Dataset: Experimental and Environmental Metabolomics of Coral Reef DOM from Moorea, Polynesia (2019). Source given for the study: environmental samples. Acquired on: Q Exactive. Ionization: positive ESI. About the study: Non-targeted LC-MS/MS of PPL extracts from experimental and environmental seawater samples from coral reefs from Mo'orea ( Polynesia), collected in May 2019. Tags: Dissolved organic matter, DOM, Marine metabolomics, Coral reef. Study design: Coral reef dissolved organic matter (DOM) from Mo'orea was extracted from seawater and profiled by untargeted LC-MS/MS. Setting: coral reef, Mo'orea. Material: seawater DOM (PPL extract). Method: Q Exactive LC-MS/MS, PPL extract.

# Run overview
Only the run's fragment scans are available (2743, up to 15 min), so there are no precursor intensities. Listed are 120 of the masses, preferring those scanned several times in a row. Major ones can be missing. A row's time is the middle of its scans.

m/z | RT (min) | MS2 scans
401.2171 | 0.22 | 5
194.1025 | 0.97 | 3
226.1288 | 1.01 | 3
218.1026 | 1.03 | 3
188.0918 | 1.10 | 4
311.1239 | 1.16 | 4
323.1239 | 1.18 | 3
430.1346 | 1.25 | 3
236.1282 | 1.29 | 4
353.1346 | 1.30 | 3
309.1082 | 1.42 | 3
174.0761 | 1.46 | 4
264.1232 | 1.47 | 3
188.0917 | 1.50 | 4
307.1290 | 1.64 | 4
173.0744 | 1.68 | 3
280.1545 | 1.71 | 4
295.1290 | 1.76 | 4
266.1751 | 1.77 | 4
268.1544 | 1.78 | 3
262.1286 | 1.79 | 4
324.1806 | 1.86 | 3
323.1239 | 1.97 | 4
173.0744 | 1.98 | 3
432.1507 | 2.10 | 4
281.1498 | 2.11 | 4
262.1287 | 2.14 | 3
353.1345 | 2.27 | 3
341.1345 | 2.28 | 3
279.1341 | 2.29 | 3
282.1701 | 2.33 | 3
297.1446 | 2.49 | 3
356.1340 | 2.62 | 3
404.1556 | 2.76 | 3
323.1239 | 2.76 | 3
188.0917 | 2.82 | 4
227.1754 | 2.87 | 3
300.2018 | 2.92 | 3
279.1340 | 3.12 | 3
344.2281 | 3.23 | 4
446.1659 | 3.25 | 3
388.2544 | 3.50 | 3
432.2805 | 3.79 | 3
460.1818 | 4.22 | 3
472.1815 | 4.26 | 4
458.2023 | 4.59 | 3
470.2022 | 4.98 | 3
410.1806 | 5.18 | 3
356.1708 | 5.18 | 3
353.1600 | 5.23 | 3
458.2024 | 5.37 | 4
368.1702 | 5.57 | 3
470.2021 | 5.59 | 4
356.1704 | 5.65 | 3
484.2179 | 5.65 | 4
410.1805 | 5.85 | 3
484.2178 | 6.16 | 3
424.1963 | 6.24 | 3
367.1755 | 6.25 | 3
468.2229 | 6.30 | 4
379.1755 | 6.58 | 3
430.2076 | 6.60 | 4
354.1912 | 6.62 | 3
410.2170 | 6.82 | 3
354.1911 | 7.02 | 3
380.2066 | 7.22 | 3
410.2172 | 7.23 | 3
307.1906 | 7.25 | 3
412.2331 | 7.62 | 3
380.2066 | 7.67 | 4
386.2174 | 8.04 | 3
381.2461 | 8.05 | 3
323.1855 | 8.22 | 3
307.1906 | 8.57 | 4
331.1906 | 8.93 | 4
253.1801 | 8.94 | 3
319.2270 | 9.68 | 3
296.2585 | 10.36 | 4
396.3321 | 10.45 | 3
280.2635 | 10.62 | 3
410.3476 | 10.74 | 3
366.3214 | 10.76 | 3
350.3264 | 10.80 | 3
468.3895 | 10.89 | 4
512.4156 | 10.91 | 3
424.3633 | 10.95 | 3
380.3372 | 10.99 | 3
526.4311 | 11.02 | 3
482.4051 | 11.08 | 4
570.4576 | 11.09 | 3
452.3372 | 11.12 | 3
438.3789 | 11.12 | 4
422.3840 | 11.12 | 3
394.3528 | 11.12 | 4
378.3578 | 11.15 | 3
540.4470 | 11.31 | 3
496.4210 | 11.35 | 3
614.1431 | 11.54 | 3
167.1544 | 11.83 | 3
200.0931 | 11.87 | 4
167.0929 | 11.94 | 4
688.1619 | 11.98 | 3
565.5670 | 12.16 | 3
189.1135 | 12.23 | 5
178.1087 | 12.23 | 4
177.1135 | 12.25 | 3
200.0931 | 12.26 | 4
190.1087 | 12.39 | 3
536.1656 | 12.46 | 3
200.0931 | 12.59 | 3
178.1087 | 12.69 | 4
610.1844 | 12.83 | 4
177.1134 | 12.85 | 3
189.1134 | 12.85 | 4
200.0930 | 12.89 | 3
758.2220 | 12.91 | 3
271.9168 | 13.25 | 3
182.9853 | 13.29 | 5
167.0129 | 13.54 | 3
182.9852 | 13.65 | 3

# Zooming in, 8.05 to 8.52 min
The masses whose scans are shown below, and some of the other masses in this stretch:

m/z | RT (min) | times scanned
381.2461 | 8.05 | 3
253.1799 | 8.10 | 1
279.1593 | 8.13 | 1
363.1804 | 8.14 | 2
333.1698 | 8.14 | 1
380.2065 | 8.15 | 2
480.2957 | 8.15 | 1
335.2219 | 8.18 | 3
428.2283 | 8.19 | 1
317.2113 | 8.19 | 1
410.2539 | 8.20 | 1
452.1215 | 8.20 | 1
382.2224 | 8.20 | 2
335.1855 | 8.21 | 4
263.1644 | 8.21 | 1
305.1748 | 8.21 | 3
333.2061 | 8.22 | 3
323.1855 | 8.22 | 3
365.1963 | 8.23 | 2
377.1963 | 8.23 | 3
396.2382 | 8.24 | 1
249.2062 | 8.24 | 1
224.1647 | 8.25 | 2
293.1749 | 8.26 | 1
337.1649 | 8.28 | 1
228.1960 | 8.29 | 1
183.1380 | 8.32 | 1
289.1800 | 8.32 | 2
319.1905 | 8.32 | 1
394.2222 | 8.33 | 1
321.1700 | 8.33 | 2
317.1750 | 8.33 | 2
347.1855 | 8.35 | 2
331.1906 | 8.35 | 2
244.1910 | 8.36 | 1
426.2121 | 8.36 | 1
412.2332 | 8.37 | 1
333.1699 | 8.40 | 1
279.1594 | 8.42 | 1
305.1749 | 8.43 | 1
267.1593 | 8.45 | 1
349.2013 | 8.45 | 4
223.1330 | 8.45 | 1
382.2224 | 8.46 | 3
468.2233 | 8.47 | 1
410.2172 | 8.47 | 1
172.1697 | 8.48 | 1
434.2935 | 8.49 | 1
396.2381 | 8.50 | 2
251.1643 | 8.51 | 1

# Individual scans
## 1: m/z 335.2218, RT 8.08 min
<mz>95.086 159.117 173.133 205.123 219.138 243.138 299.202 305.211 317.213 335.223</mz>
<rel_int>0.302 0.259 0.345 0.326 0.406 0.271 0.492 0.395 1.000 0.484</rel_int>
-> Likely formula C20H30O4 ([M+H]+, ion C20H31O4+).
Annotated peaks:
- m/z 335.223 precursor
- m/z 305.211 C19H29O3+
- m/z 219.138 C14H19O2+
- m/z 205.123 C13H17O2+
- m/z 173.133 C13H17+
- m/z 159.117 C12H15+
- m/z 95.086 C7H11+

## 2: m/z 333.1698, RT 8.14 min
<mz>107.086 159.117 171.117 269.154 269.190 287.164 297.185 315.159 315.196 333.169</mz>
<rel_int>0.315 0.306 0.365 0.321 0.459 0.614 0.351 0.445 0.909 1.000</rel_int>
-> Composition C19H25O5+; not identified further.
Annotated peaks:
- m/z 333.169 precursor
- m/z 315.159 C19H23O4+
- m/z 287.164 C18H23O3+
- m/z 269.154 C18H21O2+
- m/z 171.117 C13H15+
- m/z 159.117 C12H15+
- m/z 107.086 C8H11+

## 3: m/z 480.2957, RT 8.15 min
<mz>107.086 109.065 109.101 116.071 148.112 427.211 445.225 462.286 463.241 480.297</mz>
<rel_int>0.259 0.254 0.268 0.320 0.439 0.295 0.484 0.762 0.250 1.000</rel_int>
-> Composition C26H42NO7+; not identified further.
Annotated peaks:
- m/z 480.297 precursor
- m/z 462.286 C26H40NO6+
- m/z 148.112 C10H14N+
- m/z 116.071 C5H10NO2+
- m/z 109.101 C8H13+
- m/z 109.065 C7H9O+
- m/z 107.086 C8H11+

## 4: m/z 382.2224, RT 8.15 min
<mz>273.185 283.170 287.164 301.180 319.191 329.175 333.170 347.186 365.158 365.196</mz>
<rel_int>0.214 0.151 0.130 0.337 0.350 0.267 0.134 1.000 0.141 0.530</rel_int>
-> Likely formula C20H28O6 ([M+NH4]+, ion C20H32NO6+).
Annotated peaks:
- m/z 365.196 C20H29O6+
- m/z 347.186 C20H27O5+
- m/z 333.170 C19H25O5+
- m/z 329.175 C20H25O4+
- m/z 319.191 C19H27O4+
- m/z 301.180 C19H25O3+
- m/z 287.164 C18H23O3+
- m/z 283.170 C19H23O2+
- m/z 273.185 C18H25O2+

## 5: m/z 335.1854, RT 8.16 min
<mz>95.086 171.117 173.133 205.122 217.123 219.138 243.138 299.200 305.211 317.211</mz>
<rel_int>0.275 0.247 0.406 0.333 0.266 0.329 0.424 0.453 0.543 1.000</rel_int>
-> Composition C19H27O5+; not identified further. This scan alone may not settle the call.
Annotated peaks:
- m/z 243.138 C16H19O2+
- m/z 219.138 C14H19O2+
- m/z 217.123 C14H17O2+
- m/z 205.122 C13H17O2+
- m/z 173.133 C13H17+
- m/z 171.117 C13H15+
- m/z 95.086 C7H11+

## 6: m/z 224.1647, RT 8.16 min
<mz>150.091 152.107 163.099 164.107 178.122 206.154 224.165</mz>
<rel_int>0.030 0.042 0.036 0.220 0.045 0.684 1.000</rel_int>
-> Composition C13H22NO2+; not identified further.
Annotated peaks:
- m/z 224.165 precursor
- m/z 206.154 C13H20NO+
- m/z 178.122 C11H16NO+
- m/z 164.107 C10H14NO+
- m/z 152.107 C9H14NO+
- m/z 150.091 C9H12NO+

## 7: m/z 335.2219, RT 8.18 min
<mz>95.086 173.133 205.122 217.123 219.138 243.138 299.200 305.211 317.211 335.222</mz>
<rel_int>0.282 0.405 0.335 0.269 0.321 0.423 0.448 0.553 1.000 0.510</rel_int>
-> Composition C20H31O4+; not identified further.
Annotated peaks:
- m/z 335.222 precursor
- m/z 317.211 C20H29O3+
- m/z 305.211 C19H29O3+
- m/z 299.200 C20H27O2+
- m/z 219.138 C14H19O2+
- m/z 217.123 C14H17O2+
- m/z 205.122 C13H17O2+
- m/z 173.133 C13H17+
- m/z 95.086 C7H11+

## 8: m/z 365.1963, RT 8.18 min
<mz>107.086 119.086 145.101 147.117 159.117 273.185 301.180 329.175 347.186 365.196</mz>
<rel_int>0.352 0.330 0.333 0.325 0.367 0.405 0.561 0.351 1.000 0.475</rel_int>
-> Composition C20H29O6+; not identified further.
Annotated peaks:
- m/z 365.196 precursor
- m/z 347.186 C20H27O5+
- m/z 329.175 C20H25O4+
- m/z 301.180 C19H25O3+
- m/z 273.185 C18H25O2+
- m/z 159.117 C12H15+
- m/z 147.117 C11H15+
- m/z 119.086 C9H11+
- m/z 107.086 C8H11+

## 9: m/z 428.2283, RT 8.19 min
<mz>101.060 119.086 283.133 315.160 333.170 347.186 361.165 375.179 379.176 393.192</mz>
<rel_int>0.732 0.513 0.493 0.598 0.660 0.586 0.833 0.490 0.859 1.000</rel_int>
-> Likely formula C21H30O8 ([M+NH4]+, ion C21H34NO8+).
Annotated peaks:
- m/z 393.192 C21H29O7+
- m/z 379.176 C20H27O7+
- m/z 361.165 C20H25O6+
- m/z 347.186 C20H27O5+
- m/z 333.170 C19H25O5+
- m/z 315.160 C19H23O4+
- m/z 283.133 C18H19O3+
- m/z 119.086 C9H11+
- m/z 101.060 C5H9O2+

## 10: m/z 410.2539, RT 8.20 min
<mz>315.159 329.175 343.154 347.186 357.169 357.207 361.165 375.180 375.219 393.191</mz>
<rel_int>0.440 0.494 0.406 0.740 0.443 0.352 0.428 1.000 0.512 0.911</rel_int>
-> Likely formula C22H32O6 ([M+NH4]+, ion C22H36NO6+).
Annotated peaks:
- m/z 357.207 C22H29O4+
- m/z 347.186 C20H27O5+
- m/z 329.175 C20H25O4+
- m/z 315.159 C19H23O4+

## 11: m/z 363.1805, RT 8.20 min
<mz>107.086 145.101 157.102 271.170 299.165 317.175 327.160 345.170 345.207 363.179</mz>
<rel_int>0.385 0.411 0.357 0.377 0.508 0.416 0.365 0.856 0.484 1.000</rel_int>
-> Likely formula C20H26O6 ([M+H]+, ion C20H27O6+).
Annotated peaks:
- m/z 363.179 precursor
- m/z 345.170 C20H25O5+
- m/z 327.160 C20H23O4+
- m/z 317.175 C19H25O4+
- m/z 299.165 C19H23O3+
- m/z 271.170 C18H23O2+
- m/z 157.102 C12H13+
- m/z 107.086 C8H11+

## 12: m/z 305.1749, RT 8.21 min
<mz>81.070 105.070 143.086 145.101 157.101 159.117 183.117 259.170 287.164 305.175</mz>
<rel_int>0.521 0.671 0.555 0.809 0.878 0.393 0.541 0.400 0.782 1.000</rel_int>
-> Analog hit: NX2 toxin | CC(=O)OC1CC2(C)C3(CO3)C1OC1C=C(C)CC(O)C12CO | [M+H-H2O]+ | delta -1.9793 | +CH2 -O. That gives C18H25O4+. Treat the relationship as a lead only.
Annotated peaks:
- m/z 305.175 precursor
- m/z 183.117 C14H15+
- m/z 159.117 C12H15+
- m/z 157.101 C12H13+
- m/z 143.086 C11H11+
- m/z 105.070 C8H9+
- m/z 81.070 C6H9+

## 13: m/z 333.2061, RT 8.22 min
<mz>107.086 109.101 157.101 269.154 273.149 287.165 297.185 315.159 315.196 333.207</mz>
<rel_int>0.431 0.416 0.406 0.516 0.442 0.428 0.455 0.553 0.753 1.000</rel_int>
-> Composition C20H29O4+; not identified further.
Annotated peaks:
- m/z 333.207 precursor
- m/z 315.196 C20H27O3+
- m/z 297.185 C20H25O2+
- m/z 287.165 C18H23O3+
- m/z 273.149 C17H21O3+
- m/z 269.154 C18H21O2+
- m/z 157.101 C12H13+
- m/z 109.101 C8H13+
- m/z 107.086 C8H11+

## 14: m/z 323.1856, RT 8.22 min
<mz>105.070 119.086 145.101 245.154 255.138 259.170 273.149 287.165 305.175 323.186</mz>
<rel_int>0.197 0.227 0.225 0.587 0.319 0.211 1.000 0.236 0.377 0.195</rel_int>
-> Likely formula C18H26O5 ([M+H]+, ion C18H27O5+).
Annotated peaks:
- m/z 323.186 precursor
- m/z 305.175 C18H25O4+
- m/z 287.165 C18H23O3+
- m/z 273.149 C17H21O3+
- m/z 259.170 C17H23O2+
- m/z 255.138 C17H19O2+
- m/z 245.154 C16H21O2+
- m/z 119.086 C9H11+
- m/z 105.070 C8H9+

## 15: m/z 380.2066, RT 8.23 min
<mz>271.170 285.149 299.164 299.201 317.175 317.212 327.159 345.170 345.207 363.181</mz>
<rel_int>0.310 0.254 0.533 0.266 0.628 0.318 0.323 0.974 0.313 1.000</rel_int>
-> Likely formula C20H26O6 ([M+NH4]+, ion C20H30NO6+).
Annotated peaks:
- m/z 363.181 C20H27O6+
- m/z 345.170 C20H25O5+
- m/z 327.159 C20H23O4+
- m/z 317.175 C19H25O4+
- m/z 299.164 C19H23O3+
- m/z 285.149 C18H21O3+
- m/z 271.170 C18H23O2+

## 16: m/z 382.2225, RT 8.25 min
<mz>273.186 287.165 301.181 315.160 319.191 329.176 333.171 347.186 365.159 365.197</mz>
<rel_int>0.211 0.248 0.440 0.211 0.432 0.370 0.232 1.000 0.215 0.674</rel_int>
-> Likely formula C20H28O6 ([M+NH4]+, ion C20H32NO6+).
Annotated peaks:
- m/z 365.197 C20H29O6+
- m/z 347.186 C20H27O5+
- m/z 333.171 C19H25O5+
- m/z 329.176 C20H25O4+
- m/z 319.191 C19H27O4+
- m/z 315.160 C19H23O4+
- m/z 301.181 C19H25O3+
- m/z 287.165 C18H23O3+
- m/z 273.186 C18H25O2+

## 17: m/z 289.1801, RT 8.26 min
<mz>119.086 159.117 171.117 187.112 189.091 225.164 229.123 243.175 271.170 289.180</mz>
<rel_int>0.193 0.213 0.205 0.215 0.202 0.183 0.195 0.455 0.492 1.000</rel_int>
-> Composition C18H25O3+; not identified further.
Annotated peaks:
- m/z 289.180 precursor
- m/z 271.170 C18H23O2+
- m/z 243.175 C17H23O+
- m/z 229.123 C15H17O2+
- m/z 225.164 C17H21+
- m/z 189.091 C12H13O2+
- m/z 187.112 C13H15O+
- m/z 171.117 C13H15+
- m/z 159.117 C12H15+
- m/z 119.086 C9H11+

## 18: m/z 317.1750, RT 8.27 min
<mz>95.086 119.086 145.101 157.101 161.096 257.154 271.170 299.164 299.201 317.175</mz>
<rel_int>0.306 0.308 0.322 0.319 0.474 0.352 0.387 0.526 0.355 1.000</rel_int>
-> Composition C19H25O4+; not identified further.
Annotated peaks:
- m/z 317.175 precursor
- m/z 299.164 C19H23O3+
- m/z 271.170 C18H23O2+
- m/z 257.154 C17H21O2+
- m/z 161.096 C11H13O+
- m/z 157.101 C12H13+
- m/z 119.086 C9H11+
- m/z 95.086 C7H11+

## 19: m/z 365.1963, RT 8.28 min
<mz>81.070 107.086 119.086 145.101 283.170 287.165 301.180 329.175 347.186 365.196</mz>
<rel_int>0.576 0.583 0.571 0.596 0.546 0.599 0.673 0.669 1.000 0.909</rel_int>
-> Composition C20H29O6+; not identified further.
Annotated peaks:
- m/z 365.196 precursor
- m/z 347.186 C20H27O5+
- m/z 329.175 C20H25O4+
- m/z 301.180 C19H25O3+
- m/z 287.165 C18H23O3+
- m/z 283.170 C19H23O2+
- m/z 119.086 C9H11+
- m/z 107.086 C8H11+
- m/z 81.070 C6H9+

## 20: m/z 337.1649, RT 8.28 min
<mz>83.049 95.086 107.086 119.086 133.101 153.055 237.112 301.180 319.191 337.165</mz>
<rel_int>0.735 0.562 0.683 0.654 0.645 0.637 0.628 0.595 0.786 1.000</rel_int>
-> Likely formula C18H24O6 ([M+H]+, ion C18H25O6+).
Annotated peaks:
- m/z 337.165 precursor
- m/z 237.112 C13H17O4+
- m/z 153.055 C8H9O3+
- m/z 133.101 C10H13+
- m/z 119.086 C9H11+
- m/z 107.086 C8H11+
- m/z 95.086 C7H11+
- m/z 83.049 C5H7O+

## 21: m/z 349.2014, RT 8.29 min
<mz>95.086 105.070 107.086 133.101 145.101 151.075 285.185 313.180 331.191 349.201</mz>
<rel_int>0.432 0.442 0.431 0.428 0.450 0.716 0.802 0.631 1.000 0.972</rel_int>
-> Composition C20H29O5+; not identified further.
Annotated peaks:
- m/z 349.201 precursor
- m/z 331.191 C20H27O4+
- m/z 313.180 C20H25O3+
- m/z 285.185 C19H25O2+
- m/z 151.075 C9H11O2+
- m/z 133.101 C10H13+
- m/z 107.086 C8H11+
- m/z 105.070 C8H9+
- m/z 95.086 C7H11+

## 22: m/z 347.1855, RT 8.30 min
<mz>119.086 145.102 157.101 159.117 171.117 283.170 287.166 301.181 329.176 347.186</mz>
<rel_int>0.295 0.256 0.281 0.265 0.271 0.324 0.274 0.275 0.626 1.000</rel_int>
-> Composition C20H27O5+; not identified further.
Annotated peaks:
- m/z 347.186 precursor
- m/z 329.176 C20H25O4+
- m/z 283.170 C19H23O2+
- m/z 171.117 C13H15+
- m/z 159.117 C12H15+
- m/z 157.101 C12H13+
- m/z 119.086 C9H11+

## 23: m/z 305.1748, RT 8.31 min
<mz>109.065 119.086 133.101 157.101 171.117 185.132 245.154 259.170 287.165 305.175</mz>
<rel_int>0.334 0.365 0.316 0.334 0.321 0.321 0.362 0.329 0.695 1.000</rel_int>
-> Composition C18H25O4+; not identified further.
Annotated peaks:
- m/z 305.175 precursor
- m/z 287.165 C18H23O3+
- m/z 259.170 C17H23O2+
- m/z 245.154 C16H21O2+
- m/z 185.132 C14H17+
- m/z 171.117 C13H15+
- m/z 157.101 C12H13+
- m/z 133.101 C10H13+
- m/z 119.086 C9H11+
- m/z 109.065 C7H9O+

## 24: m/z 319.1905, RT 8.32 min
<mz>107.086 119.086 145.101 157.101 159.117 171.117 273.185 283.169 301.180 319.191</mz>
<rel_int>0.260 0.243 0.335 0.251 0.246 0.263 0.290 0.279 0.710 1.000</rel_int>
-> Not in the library, but it fragments like parthenolide (C=C1C(=O)OC2C1CCC(C)=CCCC1(C)OC21) offset by +70.0419 = +C4H6O. Formula C19H26O4, [M+H]+. The scaffold is a hypothesis.
Annotated peaks:
- m/z 319.191 precursor
- m/z 301.180 C19H25O3+
- m/z 283.169 C19H23O2+
- m/z 273.185 C18H25O2+
- m/z 171.117 C13H15+
- m/z 159.117 C12H15+
- m/z 157.101 C12H13+
- m/z 119.086 C9H11+
- m/z 107.086 C8H11+

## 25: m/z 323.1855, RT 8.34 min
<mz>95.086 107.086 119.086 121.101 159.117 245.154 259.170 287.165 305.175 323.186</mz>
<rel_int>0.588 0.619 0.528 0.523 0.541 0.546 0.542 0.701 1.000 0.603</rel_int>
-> Level 3: related to the [M+H]+ ion of Verrucarol, CC1=CC2OC3CC(O)C(C)(C2(CO)CC1)C31CO1, with +C3H4O (+56.0262 Da). That gives C18H26O5 ([M+H]+). The scaffold is a hypothesis.
Annotated peaks:
- m/z 323.186 precursor
- m/z 305.175 C18H25O4+
- m/z 287.165 C18H23O3+
- m/z 259.170 C17H23O2+
- m/z 245.154 C16H21O2+
- m/z 159.117 C12H15+
- m/z 121.101 C9H13+
- m/z 119.086 C9H11+
- m/z 107.086 C8H11+
- m/z 95.086 C7H11+

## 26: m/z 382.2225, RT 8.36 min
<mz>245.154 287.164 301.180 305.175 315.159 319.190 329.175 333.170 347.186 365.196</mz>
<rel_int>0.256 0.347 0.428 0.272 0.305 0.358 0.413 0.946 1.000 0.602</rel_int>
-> Likely formula C20H28O6 ([M+NH4]+, ion C20H32NO6+).
Annotated peaks:
- m/z 365.196 C20H29O6+
- m/z 347.186 C20H27O5+
- m/z 333.170 C19H25O5+
- m/z 329.175 C20H25O4+
- m/z 319.190 C19H27O4+
- m/z 315.159 C19H23O4+
- m/z 305.175 C18H25O4+
- m/z 301.180 C19H25O3+
- m/z 287.164 C18H23O3+
- m/z 245.154 C16H21O2+

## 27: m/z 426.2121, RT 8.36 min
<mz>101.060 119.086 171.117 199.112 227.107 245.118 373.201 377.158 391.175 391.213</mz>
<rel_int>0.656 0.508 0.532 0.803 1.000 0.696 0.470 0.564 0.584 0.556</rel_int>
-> Likely formula C21H28O8 ([M+NH4]+, ion C21H32NO8+).
Annotated peaks:
- m/z 391.175 C21H27O7+
- m/z 245.118 C15H17O3+
- m/z 227.107 C15H15O2+
- m/z 199.112 C14H15O+
- m/z 171.117 C13H15+
- m/z 119.086 C9H11+
- m/z 101.060 C5H9O2+

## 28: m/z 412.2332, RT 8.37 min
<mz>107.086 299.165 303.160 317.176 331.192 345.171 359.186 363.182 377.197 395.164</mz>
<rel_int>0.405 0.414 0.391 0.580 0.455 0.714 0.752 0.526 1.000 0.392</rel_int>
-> Likely formula C21H30O7 ([M+NH4]+, ion C21H34NO7+).
Annotated peaks:
- m/z 377.197 C21H29O6+
- m/z 359.186 C21H27O5+
- m/z 317.176 C19H25O4+
- m/z 303.160 C18H23O4+
- m/z 299.165 C19H23O3+
- m/z 107.086 C8H11+

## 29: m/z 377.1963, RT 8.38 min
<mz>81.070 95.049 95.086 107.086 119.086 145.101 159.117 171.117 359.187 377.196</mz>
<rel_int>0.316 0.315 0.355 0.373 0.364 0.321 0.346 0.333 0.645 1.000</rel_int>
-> Composition C21H29O6+; not identified further.
Annotated peaks:
- m/z 377.196 precursor
- m/z 359.187 C21H27O5+
- m/z 171.117 C13H15+
- m/z 159.117 C12H15+
- m/z 119.086 C9H11+
- m/z 107.086 C8H11+
- m/z 95.086 C7H11+
- m/z 95.049 C6H7O+
- m/z 81.070 C6H9+

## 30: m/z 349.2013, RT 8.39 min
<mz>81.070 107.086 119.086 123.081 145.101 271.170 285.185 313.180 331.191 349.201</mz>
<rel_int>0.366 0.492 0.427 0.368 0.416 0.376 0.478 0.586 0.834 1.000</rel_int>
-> Composition C20H29O5+; not identified further.
Annotated peaks:
- m/z 349.201 precursor
- m/z 331.191 C20H27O4+
- m/z 313.180 C20H25O3+
- m/z 285.185 C19H25O2+
- m/z 271.170 C18H23O2+
- m/z 123.081 C8H11O+
- m/z 119.086 C9H11+
- m/z 107.086 C8H11+
- m/z 81.070 C6H9+

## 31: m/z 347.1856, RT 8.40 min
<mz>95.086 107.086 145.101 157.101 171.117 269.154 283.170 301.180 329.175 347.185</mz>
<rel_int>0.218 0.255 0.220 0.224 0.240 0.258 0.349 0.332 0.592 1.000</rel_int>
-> Composition C20H27O5+; not identified further.
Annotated peaks:
- m/z 347.185 precursor
- m/z 329.175 C20H25O4+
- m/z 301.180 C19H25O3+
- m/z 283.170 C19H23O2+
- m/z 269.154 C18H21O2+
- m/z 171.117 C13H15+
- m/z 157.101 C12H13+
- m/z 107.086 C8H11+
- m/z 95.086 C7H11+

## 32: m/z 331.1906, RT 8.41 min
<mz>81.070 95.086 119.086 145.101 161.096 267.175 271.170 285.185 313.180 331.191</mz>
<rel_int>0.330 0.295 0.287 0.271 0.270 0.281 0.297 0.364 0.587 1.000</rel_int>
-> Composition C20H27O4+; not identified further.
Annotated peaks:
- m/z 331.191 precursor
- m/z 313.180 C20H25O3+
- m/z 285.185 C19H25O2+
- m/z 271.170 C18H23O2+
- m/z 267.175 C19H23O+
- m/z 161.096 C11H13O+
- m/z 119.086 C9H11+
- m/z 95.086 C7H11+
- m/z 81.070 C6H9+

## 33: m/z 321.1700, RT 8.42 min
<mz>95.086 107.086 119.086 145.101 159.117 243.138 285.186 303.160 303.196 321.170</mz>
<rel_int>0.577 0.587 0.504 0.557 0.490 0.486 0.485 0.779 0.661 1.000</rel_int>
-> Likely formula C18H24O5 ([M+H]+, ion C18H25O5+).
Annotated peaks:
- m/z 321.170 precursor
- m/z 303.160 C18H23O4+
- m/z 243.138 C16H19O2+
- m/z 159.117 C12H15+
- m/z 119.086 C9H11+
- m/z 107.086 C8H11+
- m/z 95.086 C7H11+

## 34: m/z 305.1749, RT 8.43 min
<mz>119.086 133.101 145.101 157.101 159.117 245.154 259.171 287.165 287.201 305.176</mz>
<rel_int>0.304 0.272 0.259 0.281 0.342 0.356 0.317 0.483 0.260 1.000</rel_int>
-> Composition C18H25O4+; not identified further.
Annotated peaks:
- m/z 305.176 precursor
- m/z 287.165 C18H23O3+
- m/z 245.154 C16H21O2+
- m/z 159.117 C12H15+
- m/z 157.101 C12H13+
- m/z 133.101 C10H13+
- m/z 119.086 C9H11+

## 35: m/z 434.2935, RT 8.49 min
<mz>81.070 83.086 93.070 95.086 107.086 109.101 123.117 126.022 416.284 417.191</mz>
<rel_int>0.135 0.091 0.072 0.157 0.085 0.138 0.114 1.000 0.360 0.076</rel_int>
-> Tentatively the lipid FA 20:1;O amide of taurine (C22H43NO5S, [M+H]+).
Annotated peaks:
- m/z 416.284 C22H42NO4S+
- m/z 126.022 C2H8NO3S+
- m/z 123.117 C9H15+
- m/z 109.101 C8H13+
- m/z 107.086 C8H11+
- m/z 95.086 C7H11+
- m/z 93.070 C7H9+
- m/z 83.086 C6H11+
- m/z 81.070 C6H9+

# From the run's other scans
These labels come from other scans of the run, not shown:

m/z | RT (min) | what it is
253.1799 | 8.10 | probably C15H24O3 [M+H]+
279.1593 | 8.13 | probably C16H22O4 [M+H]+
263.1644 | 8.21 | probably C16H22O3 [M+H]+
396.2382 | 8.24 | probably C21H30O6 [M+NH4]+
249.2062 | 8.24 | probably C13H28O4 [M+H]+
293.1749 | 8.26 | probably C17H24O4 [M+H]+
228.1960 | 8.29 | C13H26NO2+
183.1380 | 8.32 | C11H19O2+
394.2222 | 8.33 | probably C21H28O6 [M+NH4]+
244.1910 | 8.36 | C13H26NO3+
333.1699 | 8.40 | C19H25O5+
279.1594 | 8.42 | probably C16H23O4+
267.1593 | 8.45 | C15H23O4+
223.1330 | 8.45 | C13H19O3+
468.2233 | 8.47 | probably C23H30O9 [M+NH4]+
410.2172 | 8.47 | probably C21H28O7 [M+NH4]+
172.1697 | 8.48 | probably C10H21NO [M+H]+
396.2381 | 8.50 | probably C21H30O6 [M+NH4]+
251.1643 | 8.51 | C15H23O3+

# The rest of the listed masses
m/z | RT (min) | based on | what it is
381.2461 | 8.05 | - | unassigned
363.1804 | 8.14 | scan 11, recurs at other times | probably C20H26O6 [M+H]+ (perhaps background, or a peak's tail)
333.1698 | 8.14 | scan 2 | C19H25O5+
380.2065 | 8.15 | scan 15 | probably C20H26O6 [M+NH4]+
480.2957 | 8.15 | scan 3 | C26H42NO7+
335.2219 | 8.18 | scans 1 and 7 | probably C20H30O4 [M+H]+
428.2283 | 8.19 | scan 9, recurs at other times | probably C21H30O8 [M+NH4]+ (perhaps background, or a peak's tail)
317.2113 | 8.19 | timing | probably [M+H-H2O]+ of the molecule that gives 335.2219 (C20H30O4)
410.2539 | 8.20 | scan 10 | probably C22H32O6 [M+NH4]+
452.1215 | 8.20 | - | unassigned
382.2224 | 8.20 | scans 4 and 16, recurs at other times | probably C20H28O6 [M+NH4]+ (perhaps background, or a peak's tail)
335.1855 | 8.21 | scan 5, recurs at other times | probably C19H27O5+ (perhaps background, or a peak's tail)
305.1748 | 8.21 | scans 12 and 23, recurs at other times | C18H25O4+ (perhaps background, or a peak's tail)
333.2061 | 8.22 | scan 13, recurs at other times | C20H29O4+ (perhaps background, or a peak's tail)
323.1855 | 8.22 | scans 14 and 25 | probably C18H26O5 [M+H]+
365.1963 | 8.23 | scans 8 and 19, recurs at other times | C20H29O6+ (perhaps background, or a peak's tail)
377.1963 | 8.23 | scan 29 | C21H29O6+
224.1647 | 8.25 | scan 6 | C13H22NO2+
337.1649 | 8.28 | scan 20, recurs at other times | probably C18H24O6 [M+H]+ (perhaps background, or a peak's tail)
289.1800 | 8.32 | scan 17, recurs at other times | C18H25O3+ (perhaps background, or a peak's tail)
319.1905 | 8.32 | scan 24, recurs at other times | probably C19H26O4 [M+H]+ (perhaps background, or a peak's tail)
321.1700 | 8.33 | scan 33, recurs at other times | probably C18H24O5 [M+H]+ (perhaps background, or a peak's tail)
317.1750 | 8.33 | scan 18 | C19H25O4+
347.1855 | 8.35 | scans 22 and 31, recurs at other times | C20H27O5+ (perhaps background, or a peak's tail)
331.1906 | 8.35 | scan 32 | C20H27O4+
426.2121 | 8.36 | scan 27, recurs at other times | probably C21H28O8 [M+NH4]+ (perhaps background, or a peak's tail)
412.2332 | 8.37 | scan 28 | probably C21H30O7 [M+NH4]+
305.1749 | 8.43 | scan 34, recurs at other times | C18H25O4+ (perhaps background, or a peak's tail)
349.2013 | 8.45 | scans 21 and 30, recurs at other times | C20H29O5+ (perhaps background, or a peak's tail)
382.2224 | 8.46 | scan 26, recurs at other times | probably C20H28O6 [M+NH4]+ (perhaps background, or a peak's tail)
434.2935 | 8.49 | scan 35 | tentatively FA 20:1;O amide of taurine, C22H43NO5S [M+H]+

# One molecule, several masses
- At 8.18 min, 2 masses probably come from one molecule, C20H30O4: 335.2219 [M+H]+ and 317.2113 [M+H-H2O]+.